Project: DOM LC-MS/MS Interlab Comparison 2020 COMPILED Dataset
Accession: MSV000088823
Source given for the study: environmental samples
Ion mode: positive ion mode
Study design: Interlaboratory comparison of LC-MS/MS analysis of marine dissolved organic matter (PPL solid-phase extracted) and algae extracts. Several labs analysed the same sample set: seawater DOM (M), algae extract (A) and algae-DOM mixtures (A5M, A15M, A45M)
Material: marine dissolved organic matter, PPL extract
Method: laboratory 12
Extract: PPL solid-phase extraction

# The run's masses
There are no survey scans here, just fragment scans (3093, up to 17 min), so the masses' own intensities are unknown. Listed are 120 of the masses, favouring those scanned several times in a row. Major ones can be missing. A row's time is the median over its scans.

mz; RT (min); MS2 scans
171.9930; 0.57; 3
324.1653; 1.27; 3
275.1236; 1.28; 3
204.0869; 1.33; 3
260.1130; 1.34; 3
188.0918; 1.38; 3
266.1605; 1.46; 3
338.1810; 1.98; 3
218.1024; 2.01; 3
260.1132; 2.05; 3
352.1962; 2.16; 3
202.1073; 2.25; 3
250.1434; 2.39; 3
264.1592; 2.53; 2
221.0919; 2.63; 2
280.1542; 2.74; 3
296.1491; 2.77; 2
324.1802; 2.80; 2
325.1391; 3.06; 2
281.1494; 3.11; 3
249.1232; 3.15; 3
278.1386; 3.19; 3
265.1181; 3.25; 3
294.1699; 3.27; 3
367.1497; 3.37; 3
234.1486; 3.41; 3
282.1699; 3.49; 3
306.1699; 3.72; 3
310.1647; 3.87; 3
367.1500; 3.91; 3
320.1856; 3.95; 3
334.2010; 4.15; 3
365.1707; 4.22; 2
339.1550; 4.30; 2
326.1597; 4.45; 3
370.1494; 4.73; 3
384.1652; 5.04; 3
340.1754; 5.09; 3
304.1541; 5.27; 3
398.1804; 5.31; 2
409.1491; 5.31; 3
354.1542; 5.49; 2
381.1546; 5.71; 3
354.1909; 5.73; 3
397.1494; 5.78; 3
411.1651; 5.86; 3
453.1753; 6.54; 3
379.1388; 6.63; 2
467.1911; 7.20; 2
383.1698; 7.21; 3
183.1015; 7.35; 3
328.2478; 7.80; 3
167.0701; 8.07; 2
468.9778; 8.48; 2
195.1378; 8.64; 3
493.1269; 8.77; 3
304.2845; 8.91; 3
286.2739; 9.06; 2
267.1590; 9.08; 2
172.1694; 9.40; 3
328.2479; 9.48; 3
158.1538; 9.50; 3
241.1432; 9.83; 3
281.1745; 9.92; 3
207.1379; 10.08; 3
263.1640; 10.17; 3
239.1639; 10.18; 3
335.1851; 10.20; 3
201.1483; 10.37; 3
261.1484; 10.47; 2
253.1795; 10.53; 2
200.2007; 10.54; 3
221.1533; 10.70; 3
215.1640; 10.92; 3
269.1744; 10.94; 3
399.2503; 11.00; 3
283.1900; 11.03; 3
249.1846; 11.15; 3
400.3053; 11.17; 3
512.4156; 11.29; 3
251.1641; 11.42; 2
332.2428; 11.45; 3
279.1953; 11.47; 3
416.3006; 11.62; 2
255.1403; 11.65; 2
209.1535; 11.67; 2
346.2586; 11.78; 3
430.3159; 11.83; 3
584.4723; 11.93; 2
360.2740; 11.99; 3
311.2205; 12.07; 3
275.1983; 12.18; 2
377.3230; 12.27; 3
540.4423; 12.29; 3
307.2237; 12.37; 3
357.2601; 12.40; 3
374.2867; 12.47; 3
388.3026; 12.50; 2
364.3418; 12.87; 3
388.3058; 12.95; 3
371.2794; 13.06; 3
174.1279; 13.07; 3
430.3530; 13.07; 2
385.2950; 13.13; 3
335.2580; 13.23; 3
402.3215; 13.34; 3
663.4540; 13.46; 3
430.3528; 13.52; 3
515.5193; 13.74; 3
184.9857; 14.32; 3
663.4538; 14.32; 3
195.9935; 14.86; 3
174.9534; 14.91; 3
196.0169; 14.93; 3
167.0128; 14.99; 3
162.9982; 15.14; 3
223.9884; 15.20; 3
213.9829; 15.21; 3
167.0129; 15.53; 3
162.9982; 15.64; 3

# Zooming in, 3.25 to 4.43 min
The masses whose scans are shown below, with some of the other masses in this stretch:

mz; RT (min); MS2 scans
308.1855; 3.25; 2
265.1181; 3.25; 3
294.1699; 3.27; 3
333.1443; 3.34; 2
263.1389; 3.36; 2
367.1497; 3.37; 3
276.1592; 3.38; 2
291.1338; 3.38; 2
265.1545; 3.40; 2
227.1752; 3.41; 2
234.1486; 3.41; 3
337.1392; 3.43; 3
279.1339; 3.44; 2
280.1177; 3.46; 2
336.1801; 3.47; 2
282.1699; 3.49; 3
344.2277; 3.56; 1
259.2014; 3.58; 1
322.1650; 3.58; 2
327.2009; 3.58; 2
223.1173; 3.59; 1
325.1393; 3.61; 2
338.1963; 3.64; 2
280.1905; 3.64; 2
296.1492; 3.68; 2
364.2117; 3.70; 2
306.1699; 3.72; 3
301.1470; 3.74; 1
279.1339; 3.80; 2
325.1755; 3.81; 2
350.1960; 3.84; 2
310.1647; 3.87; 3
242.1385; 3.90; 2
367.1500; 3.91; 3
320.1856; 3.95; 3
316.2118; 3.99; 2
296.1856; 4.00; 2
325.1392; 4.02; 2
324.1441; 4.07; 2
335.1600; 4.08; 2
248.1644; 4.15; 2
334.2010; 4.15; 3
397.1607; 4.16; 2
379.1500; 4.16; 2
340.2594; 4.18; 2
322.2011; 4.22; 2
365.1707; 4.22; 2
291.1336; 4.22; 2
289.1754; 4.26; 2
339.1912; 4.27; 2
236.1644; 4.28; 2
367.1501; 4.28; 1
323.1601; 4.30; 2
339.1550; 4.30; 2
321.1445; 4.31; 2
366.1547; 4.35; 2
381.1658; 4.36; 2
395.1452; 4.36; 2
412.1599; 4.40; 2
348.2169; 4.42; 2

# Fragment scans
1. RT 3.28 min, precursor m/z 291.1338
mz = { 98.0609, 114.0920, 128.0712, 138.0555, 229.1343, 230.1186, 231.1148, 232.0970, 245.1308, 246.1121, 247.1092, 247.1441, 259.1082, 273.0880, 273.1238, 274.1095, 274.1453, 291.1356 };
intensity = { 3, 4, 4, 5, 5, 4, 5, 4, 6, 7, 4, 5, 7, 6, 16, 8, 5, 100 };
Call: Ion formula C15H19N2O4+; adduct and structure open. Estimated probability 1.00.
Assigned peaks:
- 98.0609 C5H8NO+
- 114.0920 C6H12NO+
- 128.0712 C6H10NO2+
- 138.0555 C7H8NO2+
- 229.1343 C14H17N2O+ loss of CH2O3
- 230.1186 C14H16NO2+ loss of CH3NO2
- 231.1148 C13H15N2O2+ loss of C2H4O2
- 232.0970 C13H14NO3+ loss of C2H5NO
- 247.1092 C13H15N2O3+ loss of C2H4O
- 259.1082 C14H15N2O3+ loss of CH4O
- 273.1238 C15H17N2O3+ loss of H2O
- 274.1095 C15H16NO4+ loss of NH3
- 291.1356 precursor

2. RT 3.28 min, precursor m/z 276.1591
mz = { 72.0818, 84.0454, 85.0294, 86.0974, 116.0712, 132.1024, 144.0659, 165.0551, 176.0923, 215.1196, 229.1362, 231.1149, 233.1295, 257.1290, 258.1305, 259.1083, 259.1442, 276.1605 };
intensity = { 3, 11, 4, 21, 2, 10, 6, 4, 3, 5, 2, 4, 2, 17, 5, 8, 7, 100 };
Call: Ion C16H22NO3+, likely [M+H]+ of C16H21NO3; structure open. This scan alone may not settle the call. Estimated probability 0.74.
Assigned peaks:
- 72.0818 C4H10N+
- 84.0454 C4H6NO+
- 85.0294 C4H5O2+
- 86.0974 C5H12N+
- 116.0712 C5H10NO2+
- 132.1024 C6H14NO2+
- 144.0659 C6H10NO3+
- 165.0551 C9H9O3+
- 276.1605 precursor

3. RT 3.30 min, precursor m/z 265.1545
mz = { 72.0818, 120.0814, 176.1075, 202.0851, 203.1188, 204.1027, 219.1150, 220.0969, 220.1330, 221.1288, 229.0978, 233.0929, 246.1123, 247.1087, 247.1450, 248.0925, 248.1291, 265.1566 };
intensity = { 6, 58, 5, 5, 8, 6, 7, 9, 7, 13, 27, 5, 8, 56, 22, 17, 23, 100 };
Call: Ion C14H21N2O3+, likely [M+H]+ of C14H20N2O3; structure open. Estimated probability 0.95. Class: Carboxylic acids and derivatives.
Assigned peaks:
- 72.0818 C4H10N+
- 120.0814 C8H10N+
- 176.1075 C11H14NO+ loss of C3H7NO2
- 203.1188 C12H15N2O+ loss of C2H6O2
- 204.1027 C12H14NO2+ loss of C2H7NO
- 220.0969 C12H14NO3+ loss of C2H7N
- 221.1288 C12H17N2O2+ loss of C2H4O
- 247.1450 C14H19N2O2+ loss of H2O
- 248.1291 C14H18NO3+ loss of NH3
- 265.1566 precursor

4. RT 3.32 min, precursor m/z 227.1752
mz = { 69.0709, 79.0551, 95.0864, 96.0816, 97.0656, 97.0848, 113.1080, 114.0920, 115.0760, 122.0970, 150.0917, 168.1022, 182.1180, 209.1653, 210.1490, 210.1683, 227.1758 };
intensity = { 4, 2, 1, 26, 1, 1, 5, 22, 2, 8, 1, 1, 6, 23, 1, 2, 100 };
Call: Ion formula C12H23N2O2+; adduct and structure open. Estimated probability 0.99.
Assigned peaks:
- 69.0709 C5H9+
- 79.0551 C6H7+
- 95.0864 C7H11+
- 96.0816 C6H10N+
- 97.0656 C6H9O+
- 113.1080 C6H13N2+
- 114.0920 C6H12NO+
- 115.0760 C6H11O2+
- 122.0970 C8H12N+
- 150.0917 C9H12NO+
- 168.1022 C9H14NO2+ loss of C3H9N
- 182.1180 C10H16NO2+ loss of C2H7N
- 209.1653 C12H21N2O+ loss of H2O
- 210.1490 C12H20NO2+ loss of NH3
- 227.1758 precursor

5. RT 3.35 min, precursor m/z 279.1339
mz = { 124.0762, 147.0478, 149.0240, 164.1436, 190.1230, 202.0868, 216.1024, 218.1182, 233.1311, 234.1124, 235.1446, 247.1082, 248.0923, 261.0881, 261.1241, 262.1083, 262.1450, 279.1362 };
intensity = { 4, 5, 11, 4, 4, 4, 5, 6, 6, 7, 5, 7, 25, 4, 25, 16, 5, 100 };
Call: Tentative composition C14H19N2O4+. Estimated probability 0.81.
Assigned peaks:
- 124.0762 C7H10NO+
- 149.0240 C8H5O3+
- 164.1436 C11H18N+
- 190.1230 C12H16NO+ loss of C2H3NO3
- 202.0868 C12H12NO2+ loss of C2H7NO2
- 216.1024 C13H14NO2+ loss of CH5NO2
- 218.1182 C13H16NO2+ loss of CH3NO2
- 235.1446 C13H19N2O2+ loss of CO2
- 247.1082 C13H15N2O3+ loss of CH4O
- 248.0923 C13H14NO4+ loss of CH5N
- 261.1241 C14H17N2O3+ loss of H2O
- 262.1083 C14H16NO4+ loss of NH3
- 279.1362 precursor

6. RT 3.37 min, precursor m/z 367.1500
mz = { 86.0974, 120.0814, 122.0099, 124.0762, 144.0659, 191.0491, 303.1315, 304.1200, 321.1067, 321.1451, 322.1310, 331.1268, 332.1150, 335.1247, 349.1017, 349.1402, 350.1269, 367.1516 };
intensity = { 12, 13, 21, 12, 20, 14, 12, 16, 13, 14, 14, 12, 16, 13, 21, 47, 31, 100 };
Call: Tentative composition C17H23N2O7+. Estimated probability 0.84.
Assigned peaks:
- 86.0974 C5H12N+
- 120.0814 C8H10N+
- 122.0099 C2H4NO5+
- 124.0762 C7H10NO+
- 144.0659 C6H10NO3+
- 303.1315 C13H21NO7+•
- 304.1200 C16H18NO5+ loss of CH5NO2
- 321.1451 C16H21N2O5+ loss of CH2O2
- 322.1310 C16H20NO6+ loss of CH3NO
- 332.1150 C17H18NO6+ loss of H2O + NH3
- 335.1247 C16H19N2O6+ loss of CH4O
- 349.1402 C17H21N2O6+ loss of H2O
- 367.1516 precursor

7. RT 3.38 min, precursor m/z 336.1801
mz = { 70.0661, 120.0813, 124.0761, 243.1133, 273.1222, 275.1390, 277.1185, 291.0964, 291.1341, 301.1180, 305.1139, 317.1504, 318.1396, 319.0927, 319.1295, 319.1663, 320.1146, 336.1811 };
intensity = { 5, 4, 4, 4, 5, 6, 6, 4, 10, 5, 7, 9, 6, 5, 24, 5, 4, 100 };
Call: Tentative composition C18H26NO5+. The call may need more than this one scan.

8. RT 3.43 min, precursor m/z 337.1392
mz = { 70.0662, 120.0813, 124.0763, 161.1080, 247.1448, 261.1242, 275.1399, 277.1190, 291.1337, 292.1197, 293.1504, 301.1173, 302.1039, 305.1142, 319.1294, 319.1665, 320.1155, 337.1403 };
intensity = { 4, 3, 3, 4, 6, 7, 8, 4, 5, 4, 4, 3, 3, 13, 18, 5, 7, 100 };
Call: Ion formula C16H21N2O6+; adduct and structure open. Estimated probability 0.99.
Assigned peaks:
- 70.0662 C4H8N+
- 120.0813 C8H10N+
- 124.0763 C7H10NO+
- 161.1080 C10H13N2+
- 247.1448 C14H19N2O2+ loss of C2H2O4
- 261.1242 C14H17N2O3+ loss of C2H4O3
- 275.1399 C15H19N2O3+ loss of CH2O3
- 277.1190 C14H17N2O4+ loss of C2H4O2
- 292.1197 C15H18NO5+ loss of CH3NO
- 293.1504 C15H21N2O4+ loss of CO2
- 302.1039 C16H16NO5+ loss of H2O + NH3
- 305.1142 C15H17N2O5+ loss of CH4O
- 319.1294 C16H19N2O5+ loss of H2O
- 320.1155 C16H18NO6+ loss of NH3
- 337.1403 precursor

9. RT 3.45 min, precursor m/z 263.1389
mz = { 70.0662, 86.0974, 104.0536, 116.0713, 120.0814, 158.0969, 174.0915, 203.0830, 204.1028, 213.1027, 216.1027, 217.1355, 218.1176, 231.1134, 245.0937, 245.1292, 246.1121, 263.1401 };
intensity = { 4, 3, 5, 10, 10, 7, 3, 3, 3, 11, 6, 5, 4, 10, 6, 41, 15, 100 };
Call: Ion C14H19N2O3+, likely [M+H]+ of C14H18N2O3; structure open. Estimated probability 0.83.
Assigned peaks:
- 70.0662 C4H8N+
- 86.0974 C5H12N+
- 116.0713 C5H10NO2+
- 120.0814 C8H10N+
- 158.0969 C11H12N+
- 174.0915 C11H12NO+ loss of C3H7NO2
- 203.0830 C11H11N2O2+ loss of C3H8O
- 204.1028 C12H14NO2+ loss of C2H5NO
- 213.1027 C13H13N2O+
- 216.1027 C13H14NO2+ loss of CH5NO
- 217.1355 C13H17N2O+ loss of CH2O2
- 218.1176 C13H16NO2+ loss of CH3NO
- 231.1134 C13H15N2O2+ loss of CH4O
- 245.1292 C14H17N2O2+ loss of H2O
- 263.1401 precursor
Possible structures for C14H18N2O3 [M+H]+ (probability):
- Prolylyphenylalanine, O=C(O)C(Cc1ccccc1)NC(=O)C1CCCN1 (0.15)
- CC(CC(=O)O)NCCc1c[nH]c2ccc(O)cc12 (0.10)
- something else (0.75)

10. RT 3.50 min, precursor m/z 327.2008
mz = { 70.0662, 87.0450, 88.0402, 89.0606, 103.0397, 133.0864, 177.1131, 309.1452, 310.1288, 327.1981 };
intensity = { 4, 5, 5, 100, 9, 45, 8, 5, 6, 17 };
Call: [M+H]+ of C14H30O8: heptaethylene glycol, OCCOCCOCCOCCOCCOCCOCCO. Estimated probability 0.94. Class: Organooxygen compounds.
Assigned peaks:
- 87.0450 C4H7O2+
- 89.0606 C4H9O2+ (piece *CCOCCO)
- 103.0397 C4H7O3+
- 177.1131 C8H17O4+ (piece *CCOCCOCCOCCO)
Possible structures for C14H30O8 [M+H]+ (probability):
- heptaethylene glycol, OCCOCCOCCOCCOCCOCCOCCO (0.94)
- something else (0.06)

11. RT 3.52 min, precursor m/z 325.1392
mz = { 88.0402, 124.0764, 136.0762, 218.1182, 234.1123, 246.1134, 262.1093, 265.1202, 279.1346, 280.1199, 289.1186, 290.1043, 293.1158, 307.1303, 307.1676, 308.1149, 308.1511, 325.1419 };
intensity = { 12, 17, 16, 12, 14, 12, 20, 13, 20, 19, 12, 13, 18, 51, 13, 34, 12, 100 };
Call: Ion C15H21N2O6+, likely [M+H]+ of C15H20N2O6; structure open. Estimated probability 0.83.
Assigned peaks:
- 88.0402 C3H6NO2+
- 124.0764 C7H10NO+
- 136.0762 C8H10NO+
- 218.1182 C13H16NO2+
- 246.1134 C14H16NO3+ loss of CH5NO3
- 262.1093 C14H16NO4+ loss of CH5NO2
- 265.1202 C13H17N2O4+ loss of C2H4O2
- 279.1346 C14H19N2O4+ loss of CH2O2
- 280.1199 C14H18NO5+ loss of CH3NO
- 289.1186 C15H17N2O4+ loss of 2 H2O
- 290.1043 C15H16NO5+ loss of H2O + NH3
- 293.1158 C14H17N2O5+ loss of CH4O
- 307.1303 C15H19N2O5+ loss of H2O
- 308.1149 C15H18NO6+ loss of NH3
- 325.1419 precursor

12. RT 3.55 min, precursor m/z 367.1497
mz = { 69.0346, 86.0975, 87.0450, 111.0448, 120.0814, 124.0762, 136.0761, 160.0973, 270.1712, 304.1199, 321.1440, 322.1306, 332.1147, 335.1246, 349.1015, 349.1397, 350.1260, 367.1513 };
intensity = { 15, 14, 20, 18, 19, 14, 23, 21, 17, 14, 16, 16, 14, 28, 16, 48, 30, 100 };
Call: Ion C17H23N2O7+, likely [M+H]+ of C17H22N2O7; structure open. Estimated probability 0.78.
Assigned peaks:
- 69.0346 C4H5O+
- 86.0975 C5H12N+
- 87.0450 C4H7O2+
- 111.0448 C6H7O2+
- 120.0814 C8H10N+
- 124.0762 C7H10NO+
- 136.0761 C8H10NO+
- 160.0973 C7H14NO3+
- 304.1199 C16H18NO5+ loss of CH5NO2
- 322.1306 C16H20NO6+ loss of CH3NO
- 332.1147 C17H18NO6+ loss of H2O + NH3
- 335.1246 C16H19N2O6+ loss of CH4O
- 349.1397 C17H21N2O6+ loss of H2O
- 350.1260 C17H20NO7+ loss of NH3
- 367.1513 precursor

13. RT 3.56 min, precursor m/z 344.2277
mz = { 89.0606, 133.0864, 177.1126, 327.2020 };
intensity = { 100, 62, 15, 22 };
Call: Elutes with scan 10, and the two masses fit one molecule, C14H30O8, as [M+H]+ there and [M+NH4]+ here. [M+NH4]+ of C14H30O8: heptaethylene glycol, OCCOCCOCCOCCOCCOCCOCCO. Estimated probability 0.96. Class: Organooxygen compounds.
Assigned peaks:
- 89.0606 C4H9O2+ (piece *CCOCCO)
- 177.1126 C8H17O4+ (piece *CCOCCOCCOCCO)
- 327.2020 C14H31O8+ loss of NH3
Possible structures for C14H30O8 [M+NH4]+ (probability):
- heptaethylene glycol, OCCOCCOCCOCCOCCOCCOCCO (0.96)
- something else (0.04)

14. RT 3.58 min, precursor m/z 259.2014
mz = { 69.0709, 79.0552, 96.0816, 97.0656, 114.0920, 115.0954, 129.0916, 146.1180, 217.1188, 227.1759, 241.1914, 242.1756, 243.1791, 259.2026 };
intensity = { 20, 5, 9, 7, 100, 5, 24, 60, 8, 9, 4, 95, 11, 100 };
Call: Ion C13H27N2O3+, likely [M+H]+ of C13H26N2O3; structure open. Estimated probability 0.97. Class: Fatty Acyls.
Assigned peaks:
- 69.0709 C5H9+
- 79.0552 C6H7+
- 96.0816 C6H10N+
- 97.0656 C6H9O+
- 114.0920 C6H12NO+
- 129.0916 C7H13O2+
- 146.1180 C7H16NO2+
- 227.1759 C12H23N2O2+ loss of CH4O
- 241.1914 C13H25N2O2+ loss of H2O
- 242.1756 C13H24NO3+ loss of NH3
- 259.2026 precursor
Possible structures for C13H26N2O3 [M+H]+ (probability):
- methyl 6-(6-aminohexanoylamino)hexanoate, COC(=O)CCCCCNC(=O)CCCCCN (in silico) (0.14)
- something else (0.86)

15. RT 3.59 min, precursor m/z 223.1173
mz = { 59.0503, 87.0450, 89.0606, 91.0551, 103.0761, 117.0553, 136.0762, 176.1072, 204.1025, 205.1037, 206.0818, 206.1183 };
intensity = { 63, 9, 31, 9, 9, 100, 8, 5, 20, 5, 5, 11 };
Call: Ion C9H19O6+, likely [M+H]+ of C9H18O6; structure open. Estimated probability 1.00.
Assigned peaks:
- 59.0503 C3H7O+
- 87.0450 C4H7O2+
- 89.0606 C4H9O2+
- 91.0551 C7H7+
- 103.0761 C5H11O2+
- 117.0553 C5H9O3+

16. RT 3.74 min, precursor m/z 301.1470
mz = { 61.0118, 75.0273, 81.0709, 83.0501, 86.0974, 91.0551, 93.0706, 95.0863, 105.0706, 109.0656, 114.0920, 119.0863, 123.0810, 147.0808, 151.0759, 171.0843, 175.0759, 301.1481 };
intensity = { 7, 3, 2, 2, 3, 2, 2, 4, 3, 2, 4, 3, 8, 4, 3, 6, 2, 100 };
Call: By mass alone: 119.0863 C9H11+, 114.0920 C6H12NO+, 109.0656 C7H9O+, 105.0706 C8H9+, 95.0863 C7H11+, 93.0706 C7H9+, 91.0551 C7H7+, 86.0974 C5H12N+, 83.0501 C5H7O+, 81.0709 C6H9+.

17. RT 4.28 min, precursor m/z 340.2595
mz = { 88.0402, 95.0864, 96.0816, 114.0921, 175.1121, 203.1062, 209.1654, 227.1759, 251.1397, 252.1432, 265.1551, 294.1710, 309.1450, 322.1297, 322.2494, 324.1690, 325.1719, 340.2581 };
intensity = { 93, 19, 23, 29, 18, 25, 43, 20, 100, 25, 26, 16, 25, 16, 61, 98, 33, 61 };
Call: Ion formula C18H34N3O3+; adduct and structure open. This scan alone may not settle the call.

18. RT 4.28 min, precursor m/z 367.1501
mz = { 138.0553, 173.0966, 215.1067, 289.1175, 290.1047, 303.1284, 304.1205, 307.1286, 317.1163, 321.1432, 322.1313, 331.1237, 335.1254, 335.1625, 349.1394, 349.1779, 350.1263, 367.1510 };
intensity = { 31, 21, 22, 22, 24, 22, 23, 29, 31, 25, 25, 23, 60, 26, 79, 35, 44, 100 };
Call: Neutral losses: NH3 to 350.1263, CH4O to 335.1254, CH3NO to 322.1313. By mass alone: 138.0553 C7H8NO2+.

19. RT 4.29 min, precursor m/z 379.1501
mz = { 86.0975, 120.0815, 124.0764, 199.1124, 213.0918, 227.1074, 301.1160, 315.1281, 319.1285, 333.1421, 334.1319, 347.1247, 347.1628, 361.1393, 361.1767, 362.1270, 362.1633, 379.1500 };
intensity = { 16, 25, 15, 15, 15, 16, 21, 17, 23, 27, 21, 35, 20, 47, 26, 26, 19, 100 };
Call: Tentative composition C18H23N2O7+. Estimated probability 0.59.
Assigned peaks:
- 86.0975 C5H12N+
- 120.0815 C8H10N+
- 124.0764 C7H10NO+
- 199.1124 C14H15O+
- 213.0918 C14H13O2+
- 227.1074 C15H15O2+
- 301.1160 C13H19NO7+•
- 347.1247 C17H19N2O6+ loss of CH4O
- 379.1500 precursor

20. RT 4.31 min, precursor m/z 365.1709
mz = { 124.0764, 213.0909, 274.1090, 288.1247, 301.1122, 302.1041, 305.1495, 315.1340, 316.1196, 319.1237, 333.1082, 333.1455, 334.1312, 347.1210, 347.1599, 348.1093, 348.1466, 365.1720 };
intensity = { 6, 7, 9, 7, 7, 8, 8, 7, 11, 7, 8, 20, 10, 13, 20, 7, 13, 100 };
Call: Ion C18H25N2O6+, likely [M+NH4]+ of C18H21NO6; structure open. Estimated probability 0.74.
Assigned peaks:
- 124.0764 C7H10NO+
- 274.1090 C15H16NO4+ loss of C3H9NO2
- 288.1247 C16H18NO4+ loss of C2H7NO2
- 302.1041 C16H16NO5+
- 316.1196 C17H18NO5+
- 333.1455 C17H21N2O5+ loss of CH4O
- 334.1312 C17H20NO6+ loss of CH5N
- 348.1466 C18H22NO6+ loss of NH3
- 365.1720 precursor

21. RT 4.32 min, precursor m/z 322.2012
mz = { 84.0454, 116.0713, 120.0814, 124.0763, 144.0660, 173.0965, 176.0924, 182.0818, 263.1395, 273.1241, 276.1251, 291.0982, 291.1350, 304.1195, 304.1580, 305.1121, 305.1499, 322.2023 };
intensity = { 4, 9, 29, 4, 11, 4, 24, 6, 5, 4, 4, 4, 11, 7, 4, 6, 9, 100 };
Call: Tentative composition C18H28NO4+. Estimated probability 0.77.
Assigned peaks:
- 84.0454 C4H6NO+
- 116.0713 C5H10NO2+
- 120.0814 C8H10N+
- 124.0763 C7H10NO+
- 144.0660 C6H10NO3+
- 173.0965 C12H13O+
- 176.0924 C7H14NO4+
- 182.0818 C9H12NO3+
- 322.2023 precursor

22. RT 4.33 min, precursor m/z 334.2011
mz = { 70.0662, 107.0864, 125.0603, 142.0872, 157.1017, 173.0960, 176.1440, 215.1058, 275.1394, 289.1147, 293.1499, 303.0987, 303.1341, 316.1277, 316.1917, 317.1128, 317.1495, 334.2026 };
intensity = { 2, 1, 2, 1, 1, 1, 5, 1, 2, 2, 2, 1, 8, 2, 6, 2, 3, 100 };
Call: Ion formula C19H28NO4+; adduct and structure open. Estimated probability 0.95.
Assigned peaks:
- 70.0662 C4H8N+
- 107.0864 C8H11+
- 125.0603 C7H9O2+
- 142.0872 C7H12NO2+
- 157.1017 C12H13+
- 173.0960 C12H13O+
- 176.1440 C12H18N+
- 316.1917 C19H26NO3+ loss of H2O
- 334.2026 precursor
Possible structures (probability):
- Drotebanol, COc1ccc2c(c1OC)C13CCN(C)C(C2)C1(O)CCC(O)C3 as [M+H]+ (0.06)
- CC12CCC3C(C(O)C(=NO)C4CC(=O)CCC43C)C1CCC2=O as [M+H]+ (0.03)
- CC12CCC3C(CCC45OC4C(=O)CCC35C=O)C1CCC2=O as [M+NH4]+ (0.03)
- something else (0.88)

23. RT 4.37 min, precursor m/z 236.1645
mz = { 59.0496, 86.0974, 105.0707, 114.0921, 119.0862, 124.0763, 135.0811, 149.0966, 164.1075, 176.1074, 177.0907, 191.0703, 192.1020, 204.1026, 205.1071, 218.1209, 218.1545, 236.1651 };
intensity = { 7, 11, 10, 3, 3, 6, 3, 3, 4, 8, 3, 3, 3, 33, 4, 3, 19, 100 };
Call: Ion formula C14H22NO2+; adduct and structure open. Estimated probability 0.99.
Assigned peaks:
- 59.0496 C3H7O+
- 86.0974 C5H12N+
- 105.0707 C8H9+
- 114.0921 C6H12NO+
- 119.0862 C9H11+
- 124.0763 C7H10NO+
- 149.0966 C10H13O+ loss of C4H9NO
- 164.1075 C10H14NO+ loss of C4H8O
- 176.1074 C11H14NO+ loss of C3H8O
- 192.1020 C11H14NO2+ loss of C3H8
- 218.1545 C14H20NO+ loss of H2O
- 236.1651 precursor

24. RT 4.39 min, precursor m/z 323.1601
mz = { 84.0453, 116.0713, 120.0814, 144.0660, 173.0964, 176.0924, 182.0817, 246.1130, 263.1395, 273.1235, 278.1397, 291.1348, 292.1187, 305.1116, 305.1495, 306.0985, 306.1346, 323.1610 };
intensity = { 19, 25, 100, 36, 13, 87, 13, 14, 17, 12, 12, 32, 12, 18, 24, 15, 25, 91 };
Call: [M+H]+ of C16H22N2O5; a weak lead is COC(=O)CCC(NC(=O)C(N)Cc1ccccc1)C(=O)OC or something close to it. Estimated probability 0.66. Class: Carboxylic acids and derivatives.
Assigned peaks:
- 84.0453 C4H6NO+
- 116.0713 C5H10NO2+
- 120.0814 C8H10N+
- 144.0660 C6H10NO3+
- 173.0964 C12H13O+
- 176.0924 C7H14NO4+
- 182.0817 C9H12NO3+
- 246.1130 C14H16NO3+ loss of C2H7NO2
- 263.1395 C14H19N2O3+ loss of C2H4O2
- 273.1235 C15H17N2O3+
- 278.1397 C15H20NO4+ loss of CH3NO
- 291.1348 C15H19N2O4+ loss of CH4O
- 292.1187 C15H18NO5+ loss of CH5N
- 306.1346 C16H20NO5+ loss of NH3
- 323.1610 precursor

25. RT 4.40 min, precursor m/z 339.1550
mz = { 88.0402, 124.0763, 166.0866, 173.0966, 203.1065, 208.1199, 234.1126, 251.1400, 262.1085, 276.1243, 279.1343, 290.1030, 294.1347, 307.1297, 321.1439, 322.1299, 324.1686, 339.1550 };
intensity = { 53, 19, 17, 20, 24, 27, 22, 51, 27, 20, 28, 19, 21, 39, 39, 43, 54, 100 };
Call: Ion formula C16H23N2O6+; adduct and structure open. Estimated probability 0.97.
Assigned peaks:
- 88.0402 C3H6NO2+
- 124.0763 C7H10NO+
- 166.0866 C9H12NO2+
- 173.0966 C12H13O+
- 208.1199 C8H18NO5+
- 234.1126 C13H16NO3+
- 251.1400 C13H19N2O3+ loss of C3H4O3
- 262.1085 C14H16NO4+ loss of C2H7NO2
- 276.1243 C15H18NO4+ loss of CH5NO2
- 279.1343 C14H19N2O4+ loss of C2H4O2
- 290.1030 C15H16NO5+
- 294.1347 C15H20NO5+ loss of CH3NO
- 307.1297 C15H19N2O5+ loss of CH4O
- 322.1299 C16H20NO6+ loss of NH3
- 339.1550 precursor

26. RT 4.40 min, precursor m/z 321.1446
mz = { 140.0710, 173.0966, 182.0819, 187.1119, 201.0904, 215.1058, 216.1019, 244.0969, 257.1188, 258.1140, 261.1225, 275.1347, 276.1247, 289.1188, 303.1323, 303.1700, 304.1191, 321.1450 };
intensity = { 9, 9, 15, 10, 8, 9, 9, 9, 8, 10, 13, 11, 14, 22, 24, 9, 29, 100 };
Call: Ion formula C16H21N2O5+; adduct and structure open. Another ion of the same compound would help confirm this. Estimated probability 0.95.
Assigned peaks:
- 140.0710 C7H10NO2+
- 173.0966 C12H13O+
- 182.0819 C9H12NO3+
- 187.1119 C13H15O+
- 258.1140 C15H16NO3+ loss of CH5NO2
- 276.1247 C15H18NO4+ loss of CH3NO
- 289.1188 C15H17N2O4+ loss of CH4O
- 304.1191 C16H18NO5+ loss of NH3
- 321.1450 precursor

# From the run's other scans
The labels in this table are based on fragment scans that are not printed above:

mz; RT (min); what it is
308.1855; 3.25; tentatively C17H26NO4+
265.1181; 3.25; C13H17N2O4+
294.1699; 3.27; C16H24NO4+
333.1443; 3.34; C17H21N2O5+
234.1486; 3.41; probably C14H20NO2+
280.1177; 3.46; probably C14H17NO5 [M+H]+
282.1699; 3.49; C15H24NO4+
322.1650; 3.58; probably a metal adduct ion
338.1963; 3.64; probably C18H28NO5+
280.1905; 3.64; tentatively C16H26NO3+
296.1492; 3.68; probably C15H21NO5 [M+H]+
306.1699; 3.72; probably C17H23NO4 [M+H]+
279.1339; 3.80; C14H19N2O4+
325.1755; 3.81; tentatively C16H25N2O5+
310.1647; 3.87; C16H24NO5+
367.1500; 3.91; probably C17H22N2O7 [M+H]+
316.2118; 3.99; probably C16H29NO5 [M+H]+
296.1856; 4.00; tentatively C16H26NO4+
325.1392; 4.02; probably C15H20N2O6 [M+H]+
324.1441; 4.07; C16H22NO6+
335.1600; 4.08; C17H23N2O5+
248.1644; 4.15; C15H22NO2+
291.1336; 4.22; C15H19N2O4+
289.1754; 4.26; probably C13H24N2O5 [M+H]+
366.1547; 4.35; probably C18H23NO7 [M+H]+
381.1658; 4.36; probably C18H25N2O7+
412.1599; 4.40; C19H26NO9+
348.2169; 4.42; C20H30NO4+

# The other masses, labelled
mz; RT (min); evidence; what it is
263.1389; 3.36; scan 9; probably C14H18N2O3 [M+H]+
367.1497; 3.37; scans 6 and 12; probably C17H22N2O7 [M+H]+
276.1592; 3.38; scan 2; probably C16H21NO3 [M+H]+
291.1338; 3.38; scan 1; C15H19N2O4+
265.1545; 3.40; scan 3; probably C14H20N2O3 [M+H]+
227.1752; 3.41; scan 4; C12H23N2O2+
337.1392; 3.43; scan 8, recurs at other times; C16H21N2O6+ (perhaps background, or a peak's tail)
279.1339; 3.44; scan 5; tentatively C14H19N2O4+
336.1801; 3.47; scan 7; tentatively C18H26NO5+
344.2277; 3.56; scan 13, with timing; probably [M+NH4]+ of the molecule that gives 327.2009 (heptaethylene glycol), usually a lab contaminant
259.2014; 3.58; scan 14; probably C13H26N2O3 [M+H]+
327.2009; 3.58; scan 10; heptaethylene glycol, C14H30O8 [M+H]+, usually a lab contaminant
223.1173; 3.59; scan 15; probably C9H18O6 [M+H]+
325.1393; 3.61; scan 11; probably C15H20N2O6 [M+H]+
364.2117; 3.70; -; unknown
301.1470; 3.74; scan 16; unknown
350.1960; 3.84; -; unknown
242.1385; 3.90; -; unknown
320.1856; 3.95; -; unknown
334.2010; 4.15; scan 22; C19H28NO4+
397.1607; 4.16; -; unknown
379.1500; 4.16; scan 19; tentatively C18H23N2O7+
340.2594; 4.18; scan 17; probably C18H34N3O3+
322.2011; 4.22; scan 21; tentatively C18H28NO4+
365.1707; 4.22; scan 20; probably C18H21NO6 [M+NH4]+
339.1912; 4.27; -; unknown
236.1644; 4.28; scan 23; C14H22NO2+
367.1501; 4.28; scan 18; unknown
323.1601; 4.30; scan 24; tentatively COC(=O)CCC(NC(=O)C(N)Cc1ccccc1)C(=O)OC or an isomer, C16H22N2O5 [M+H]+
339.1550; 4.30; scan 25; C16H23N2O6+
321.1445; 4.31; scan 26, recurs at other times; probably C16H21N2O5+ (perhaps background, or a peak's tail)
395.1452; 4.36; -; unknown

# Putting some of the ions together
- At 3.58 min, 2 masses probably come from one molecule, heptaethylene glycol (C14H30O8), usually a lab contaminant: 327.2009 [M+H]+ and 344.2277 [M+NH4]+.